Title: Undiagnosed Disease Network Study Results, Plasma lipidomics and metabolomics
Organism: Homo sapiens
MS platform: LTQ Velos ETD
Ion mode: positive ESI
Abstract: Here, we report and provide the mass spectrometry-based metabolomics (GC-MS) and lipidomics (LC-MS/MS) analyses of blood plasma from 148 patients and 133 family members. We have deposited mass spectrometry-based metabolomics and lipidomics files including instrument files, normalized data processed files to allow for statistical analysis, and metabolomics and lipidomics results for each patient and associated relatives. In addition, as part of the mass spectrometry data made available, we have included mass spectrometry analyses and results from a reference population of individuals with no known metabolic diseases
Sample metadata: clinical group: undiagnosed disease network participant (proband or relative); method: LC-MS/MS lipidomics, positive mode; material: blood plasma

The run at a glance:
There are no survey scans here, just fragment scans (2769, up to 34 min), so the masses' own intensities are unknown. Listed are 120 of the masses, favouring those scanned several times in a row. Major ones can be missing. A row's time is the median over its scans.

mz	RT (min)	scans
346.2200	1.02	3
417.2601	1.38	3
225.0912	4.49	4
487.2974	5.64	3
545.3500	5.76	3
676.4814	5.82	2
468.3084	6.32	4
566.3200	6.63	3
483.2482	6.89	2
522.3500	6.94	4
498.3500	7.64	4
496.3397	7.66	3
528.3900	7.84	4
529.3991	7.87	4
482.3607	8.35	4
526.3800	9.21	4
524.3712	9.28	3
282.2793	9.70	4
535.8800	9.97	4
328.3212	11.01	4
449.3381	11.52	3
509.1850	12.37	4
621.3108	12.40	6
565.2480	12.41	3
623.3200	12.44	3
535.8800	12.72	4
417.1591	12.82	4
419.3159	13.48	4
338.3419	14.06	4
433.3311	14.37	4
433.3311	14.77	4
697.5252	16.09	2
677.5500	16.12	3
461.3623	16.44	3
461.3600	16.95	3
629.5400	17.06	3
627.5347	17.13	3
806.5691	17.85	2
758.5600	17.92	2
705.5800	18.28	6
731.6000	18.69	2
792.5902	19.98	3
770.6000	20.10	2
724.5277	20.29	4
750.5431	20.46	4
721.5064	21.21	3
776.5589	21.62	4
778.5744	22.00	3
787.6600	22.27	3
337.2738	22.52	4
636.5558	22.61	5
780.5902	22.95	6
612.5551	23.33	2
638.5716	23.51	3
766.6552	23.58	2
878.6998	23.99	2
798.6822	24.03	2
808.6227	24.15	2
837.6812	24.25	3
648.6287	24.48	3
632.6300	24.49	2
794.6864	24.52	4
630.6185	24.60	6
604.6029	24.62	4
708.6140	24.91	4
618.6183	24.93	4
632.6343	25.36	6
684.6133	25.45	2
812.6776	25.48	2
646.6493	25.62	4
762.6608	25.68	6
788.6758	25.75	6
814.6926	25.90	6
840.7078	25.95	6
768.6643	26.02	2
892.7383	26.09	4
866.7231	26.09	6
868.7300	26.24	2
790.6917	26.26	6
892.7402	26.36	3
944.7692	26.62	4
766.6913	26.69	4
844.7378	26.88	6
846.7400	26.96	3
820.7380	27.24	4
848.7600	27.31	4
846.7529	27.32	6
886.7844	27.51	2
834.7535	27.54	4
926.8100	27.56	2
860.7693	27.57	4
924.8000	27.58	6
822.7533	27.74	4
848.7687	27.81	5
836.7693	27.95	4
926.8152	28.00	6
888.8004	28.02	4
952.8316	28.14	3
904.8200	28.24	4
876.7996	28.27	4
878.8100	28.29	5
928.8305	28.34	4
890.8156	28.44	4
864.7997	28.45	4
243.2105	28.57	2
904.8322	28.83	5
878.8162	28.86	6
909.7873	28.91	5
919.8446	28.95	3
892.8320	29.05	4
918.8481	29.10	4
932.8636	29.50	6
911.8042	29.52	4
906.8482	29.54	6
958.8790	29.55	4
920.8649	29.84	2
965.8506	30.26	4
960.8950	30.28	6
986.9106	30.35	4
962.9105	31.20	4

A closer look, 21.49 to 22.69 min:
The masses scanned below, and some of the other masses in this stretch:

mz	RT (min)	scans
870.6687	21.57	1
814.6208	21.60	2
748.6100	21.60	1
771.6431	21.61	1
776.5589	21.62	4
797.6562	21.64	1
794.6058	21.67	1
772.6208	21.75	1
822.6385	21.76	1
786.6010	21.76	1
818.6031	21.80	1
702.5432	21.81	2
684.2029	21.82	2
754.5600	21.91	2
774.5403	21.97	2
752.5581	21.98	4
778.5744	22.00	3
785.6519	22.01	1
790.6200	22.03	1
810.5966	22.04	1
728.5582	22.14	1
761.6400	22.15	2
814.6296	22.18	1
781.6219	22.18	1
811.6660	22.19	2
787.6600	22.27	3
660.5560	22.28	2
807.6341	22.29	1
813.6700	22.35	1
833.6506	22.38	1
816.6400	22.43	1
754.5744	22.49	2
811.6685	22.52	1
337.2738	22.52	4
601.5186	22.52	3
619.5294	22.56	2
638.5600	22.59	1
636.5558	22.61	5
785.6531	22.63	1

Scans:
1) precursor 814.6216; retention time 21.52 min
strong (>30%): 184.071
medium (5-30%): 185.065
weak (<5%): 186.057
Best ion formula, uncertain: C46H87NO8P+. What was isolated is the M+2 isotope of that ion.

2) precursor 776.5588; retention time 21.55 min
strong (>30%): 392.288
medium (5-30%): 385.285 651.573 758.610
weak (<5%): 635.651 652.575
The ion is C45H79NO7P+. A better scan would help confirm this.

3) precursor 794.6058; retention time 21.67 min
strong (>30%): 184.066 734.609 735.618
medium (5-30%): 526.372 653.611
Best ion formula, uncertain: C46H85NO7P+.

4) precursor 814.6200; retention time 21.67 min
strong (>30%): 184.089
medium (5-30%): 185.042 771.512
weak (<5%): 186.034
A weak lead: PC 38:3, C46H86NO8P, [M+H]+. What was isolated is the M+2 isotope of that ion.

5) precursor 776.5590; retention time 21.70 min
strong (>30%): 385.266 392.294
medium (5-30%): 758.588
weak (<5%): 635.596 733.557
Best ion formula, uncertain: C45H79NO7P+. Likely class: Glycerophospholipids.

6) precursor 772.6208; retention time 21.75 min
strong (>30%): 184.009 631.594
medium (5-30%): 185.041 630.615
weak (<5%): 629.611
Best ion formula, uncertain: C44H87NO7P+. A better scan would help confirm this. Some main peaks are unassigned, so the spectrum may be mixed.

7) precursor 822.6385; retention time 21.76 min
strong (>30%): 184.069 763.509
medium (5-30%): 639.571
Best ion formula, uncertain: C48H89NO7P+.

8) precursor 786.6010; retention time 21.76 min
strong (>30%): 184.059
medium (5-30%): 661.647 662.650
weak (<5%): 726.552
Best ion formula, uncertain: C44H85NO8P+. A better scan would help confirm this.

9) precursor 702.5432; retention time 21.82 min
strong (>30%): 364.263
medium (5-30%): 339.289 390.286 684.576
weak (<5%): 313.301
The ion is C39H77NO7P+. A better scan would help confirm this.
Fragment ions:
- 339.289: C21H39O3+

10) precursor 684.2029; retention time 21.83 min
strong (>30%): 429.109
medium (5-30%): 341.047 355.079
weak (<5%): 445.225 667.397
Reads as siloxane background ion. A better scan would help confirm this.

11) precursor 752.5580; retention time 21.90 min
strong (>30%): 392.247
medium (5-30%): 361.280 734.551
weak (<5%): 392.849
Best ion formula, uncertain: C43H79NO7P+. Likely class: Glycerophospholipids.
Fragment ions:
- 392.247: C23H37O3P+•
- 734.551: C43H77NO6P+

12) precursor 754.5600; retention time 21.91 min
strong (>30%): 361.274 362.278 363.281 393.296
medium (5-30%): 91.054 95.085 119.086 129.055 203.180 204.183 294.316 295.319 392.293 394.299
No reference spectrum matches. Formula: undetermined. Fragments with one fitting formula: 129.055 C6H9O3+, 119.086 C9H11+, 95.085 C7H11+, 91.054 C7H7+.

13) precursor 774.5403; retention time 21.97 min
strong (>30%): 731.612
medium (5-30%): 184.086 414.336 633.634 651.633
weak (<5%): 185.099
Best ion formula, uncertain: C43H78NNaO7P+. A better scan would help confirm this. Some main peaks are unassigned, so the spectrum may be mixed.

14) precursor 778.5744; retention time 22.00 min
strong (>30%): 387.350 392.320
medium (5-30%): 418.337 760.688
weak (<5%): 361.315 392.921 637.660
Best ion formula, uncertain: C45H81NO7P+. A better scan would help confirm this.
Fragment ions:
- 387.350: C26H45NO+•

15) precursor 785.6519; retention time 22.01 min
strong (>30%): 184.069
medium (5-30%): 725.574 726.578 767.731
Best ion formula, uncertain: C45H90N2O6P+.

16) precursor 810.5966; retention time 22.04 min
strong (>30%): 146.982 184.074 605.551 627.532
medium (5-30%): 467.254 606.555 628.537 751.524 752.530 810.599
The ion is C44H86NNaO8P+. A better scan would help confirm this.
Fragment ions:
- 146.982: C2H5NaO4P+
- 467.254: C23H41NaO6P+
- 605.551: C39H73O4+
- 627.532: C39H72NaO4+
- 751.524: C41H77NaO8P+
- 810.599: C44H86NNaO8P+ (precursor)

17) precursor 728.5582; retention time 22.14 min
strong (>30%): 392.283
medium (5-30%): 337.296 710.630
The ion is C41H79NO7P+. A better scan would help confirm this.

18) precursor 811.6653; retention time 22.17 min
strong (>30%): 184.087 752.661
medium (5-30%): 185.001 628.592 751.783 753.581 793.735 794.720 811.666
Best ion formula, uncertain: C47H92N2O6P+. A better scan would help confirm this.

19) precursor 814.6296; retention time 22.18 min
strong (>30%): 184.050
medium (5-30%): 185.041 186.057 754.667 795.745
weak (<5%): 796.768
Best ion formula, uncertain: C46H89NO8P+. A better scan would help confirm this.

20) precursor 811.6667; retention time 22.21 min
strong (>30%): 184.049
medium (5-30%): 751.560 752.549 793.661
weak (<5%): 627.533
Likely formula C47H91N2O6P ([M+H]+, ion C47H92N2O6P+). A better scan would help confirm this.
Fragment ions:
- 793.661: C47H90N2O5P+

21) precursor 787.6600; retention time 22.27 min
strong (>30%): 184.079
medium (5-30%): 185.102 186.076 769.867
Best ion formula, uncertain: C45H90N2O6P+. What was isolated is the M+2 isotope of that ion.

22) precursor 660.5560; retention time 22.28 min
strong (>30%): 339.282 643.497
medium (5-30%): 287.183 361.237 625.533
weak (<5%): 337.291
Best ion formula, uncertain: C41H74NO5+. Some main peaks are unassigned, so the spectrum may be mixed.

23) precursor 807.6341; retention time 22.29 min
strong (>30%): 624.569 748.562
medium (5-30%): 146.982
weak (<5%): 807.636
A weak lead: SM 40:2;O2, C45H89N2O6P, [M+Na]+.
Fragment ions:
- 146.982: C2H5NaO4P+
- 748.562: C42H80NNaO6P+
- 807.636: C45H89N2NaO6P+ (precursor)

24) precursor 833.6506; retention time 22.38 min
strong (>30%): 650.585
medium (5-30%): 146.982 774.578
Likely formula C47H91N2O6P ([M+Na]+, ion C47H91N2NaO6P+).
Fragment ions:
- 146.982: C2H5NaO4P+
- 774.578: C44H82NNaO6P+

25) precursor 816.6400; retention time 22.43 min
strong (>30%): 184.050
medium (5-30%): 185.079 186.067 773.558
Best ion formula, uncertain: C46H89NO8P+. What was isolated is the M+2 isotope of that ion.

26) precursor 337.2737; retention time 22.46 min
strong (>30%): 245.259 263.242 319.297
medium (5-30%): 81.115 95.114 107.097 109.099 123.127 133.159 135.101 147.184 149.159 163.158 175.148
Best ion formula, uncertain: C21H37O3+.

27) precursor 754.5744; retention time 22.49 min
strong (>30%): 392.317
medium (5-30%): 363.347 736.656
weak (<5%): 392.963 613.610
Best ion formula, uncertain: C43H81NO7P+. A better scan would help confirm this.
Fragment ions:
- 392.317: C24H42NO3+

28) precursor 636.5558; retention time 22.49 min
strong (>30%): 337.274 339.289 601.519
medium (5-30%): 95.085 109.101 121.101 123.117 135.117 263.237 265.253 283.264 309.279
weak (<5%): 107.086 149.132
diacylglycerol; DG 18:1_18:2; C39H70O5; [M+NH4]+. Chain lengths come from the fragments; sn-positions and double-bond positions are open.
Fragment ions:
- 95.085: C7H11+
- 109.101: C8H13+
- 121.101: C9H13+
- 123.117: C9H15+
- 135.117: C10H15+
- 149.132: C11H17+
- 263.237: C18H31O+
- 265.253: C18H33O+
- 283.264: C18H35O2+
- 309.279: C20H37O2+
- 337.274: C21H37O3+
- 339.289: C21H39O3+
- 601.519: C39H69O4+

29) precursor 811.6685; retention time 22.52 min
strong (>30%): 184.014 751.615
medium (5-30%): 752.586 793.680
A weak lead: SM 42:3;O2, C47H91N2O6P, [M+H]+. A better scan would help confirm this.

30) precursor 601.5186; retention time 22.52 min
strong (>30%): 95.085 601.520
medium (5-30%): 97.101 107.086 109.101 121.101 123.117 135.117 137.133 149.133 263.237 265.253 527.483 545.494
Best ion formula, uncertain: C39H69O4+.
Fragment ions:
- 95.085: C7H11+
- 97.101: C7H13+
- 107.086: C8H11+
- 109.101: C8H13+
- 121.101: C9H13+
- 123.117: C9H15+
- 135.117: C10H15+
- 137.133: C10H17+
- 149.133: C11H17+
- 263.237: C18H31O+
- 265.253: C18H33O+
- 527.483: C36H63O2+
- 545.494: C36H65O3+
- 601.520: C39H69O4+ (precursor)

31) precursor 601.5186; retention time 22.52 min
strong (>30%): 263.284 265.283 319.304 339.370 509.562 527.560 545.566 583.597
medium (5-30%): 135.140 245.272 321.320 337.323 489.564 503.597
Best ion formula, uncertain: C39H69O4+.

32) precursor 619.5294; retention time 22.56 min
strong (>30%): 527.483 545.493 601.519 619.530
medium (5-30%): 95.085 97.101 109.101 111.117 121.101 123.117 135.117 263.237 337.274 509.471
Comes out with scan 28, and the two masses fit one molecule, C39H70O5, as [M+NH4]+ there and [M+H]+ here. The ion is then C39H71O5+.
Fragment ions:
- 95.085: C7H11+
- 97.101: C7H13+
- 109.101: C8H13+
- 111.117: C8H15+
- 121.101: C9H13+
- 123.117: C9H15+
- 135.117: C10H15+
- 263.237: C18H31O+
- 337.274: C21H37O3+
- 509.471: C36H61O+
- 527.483: C36H63O2+
- 545.493: C36H65O3+
- 601.519: C39H69O4+
- 619.530: C39H71O5+ (precursor)

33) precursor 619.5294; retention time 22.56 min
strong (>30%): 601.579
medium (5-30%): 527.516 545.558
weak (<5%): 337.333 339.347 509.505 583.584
Comes out with scan 28, and the two masses fit one molecule, C39H70O5, as [M+NH4]+ there and [M+H]+ here. The ion is then C39H71O5+.

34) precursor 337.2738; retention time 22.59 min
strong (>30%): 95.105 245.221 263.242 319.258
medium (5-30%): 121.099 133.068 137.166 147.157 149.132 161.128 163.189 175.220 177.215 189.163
Best ion formula, uncertain: C21H37O3+.

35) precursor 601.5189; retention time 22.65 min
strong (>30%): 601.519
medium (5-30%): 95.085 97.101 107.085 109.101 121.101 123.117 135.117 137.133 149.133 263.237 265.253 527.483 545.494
Best ion formula, uncertain: C39H69O4+.
Fragment ions:
- 95.085: C7H11+
- 97.101: C7H13+
- 107.085: C8H11+
- 109.101: C8H13+
- 121.101: C9H13+
- 123.117: C9H15+
- 135.117: C10H15+
- 137.133: C10H17+
- 149.133: C11H17+
- 263.237: C18H31O+
- 265.253: C18H33O+
- 527.483: C36H63O2+
- 545.494: C36H65O3+
- 601.519: C39H69O4+ (precursor)

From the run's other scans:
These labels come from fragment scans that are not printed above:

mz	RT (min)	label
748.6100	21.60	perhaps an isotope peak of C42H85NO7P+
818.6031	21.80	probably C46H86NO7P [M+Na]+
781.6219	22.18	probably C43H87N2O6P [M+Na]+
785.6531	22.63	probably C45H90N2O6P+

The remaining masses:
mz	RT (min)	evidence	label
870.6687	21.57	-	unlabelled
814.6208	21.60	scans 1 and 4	perhaps an isotope peak of C46H87NO8P+
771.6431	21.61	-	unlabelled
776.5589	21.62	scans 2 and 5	probably C45H79NO7P+
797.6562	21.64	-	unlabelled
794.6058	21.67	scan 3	tentatively C46H85NO7P+
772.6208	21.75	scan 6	tentatively C44H87NO7P+ (the spectrum may be mixed)
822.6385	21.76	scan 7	tentatively C48H89NO7P+
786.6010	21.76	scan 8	tentatively C44H85NO8P+
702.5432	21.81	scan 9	probably C39H77NO7P+
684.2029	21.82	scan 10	probably a siloxane background ion
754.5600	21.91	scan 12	unlabelled
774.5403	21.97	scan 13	tentatively C43H78NNaO7P+ (the spectrum may be mixed)
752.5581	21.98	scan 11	tentatively C43H79NO7P+
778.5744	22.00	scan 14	tentatively C45H81NO7P+
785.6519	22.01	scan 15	tentatively C45H90N2O6P+
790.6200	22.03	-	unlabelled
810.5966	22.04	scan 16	probably C44H86NNaO8P+
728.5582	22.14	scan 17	probably C41H79NO7P+
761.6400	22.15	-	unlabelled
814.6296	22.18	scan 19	tentatively C46H89NO8P+
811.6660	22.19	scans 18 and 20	probably C47H91N2O6P [M+H]+
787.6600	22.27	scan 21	perhaps an isotope peak of C45H90N2O6P+
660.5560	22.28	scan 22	tentatively C41H74NO5+ (the spectrum may be mixed)
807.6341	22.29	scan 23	tentatively SM 40:2;O2, C45H89N2O6P [M+Na]+
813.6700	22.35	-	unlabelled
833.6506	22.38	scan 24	probably C47H91N2O6P [M+Na]+
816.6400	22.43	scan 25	perhaps an isotope peak of C46H89NO8P+
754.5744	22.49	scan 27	tentatively C43H81NO7P+
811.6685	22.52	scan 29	tentatively SM 42:3;O2, C47H91N2O6P [M+H]+
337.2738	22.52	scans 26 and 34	tentatively C21H37O3+
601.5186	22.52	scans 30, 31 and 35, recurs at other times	tentatively C39H69O4+ (perhaps background, or a peak's tail)
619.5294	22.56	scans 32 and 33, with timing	probably [M+H]+ of the molecule that gives 636.5558 (DG 18:1_18:2)
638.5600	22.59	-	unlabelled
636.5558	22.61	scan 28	DG 18:1_18:2, C39H70O5 [M+NH4]+

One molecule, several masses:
- At 22.61 min, 2 masses probably come from one molecule, DG 18:1_18:2 (C39H70O5): 636.5558 [M+NH4]+ and 619.5294 [M+H]+.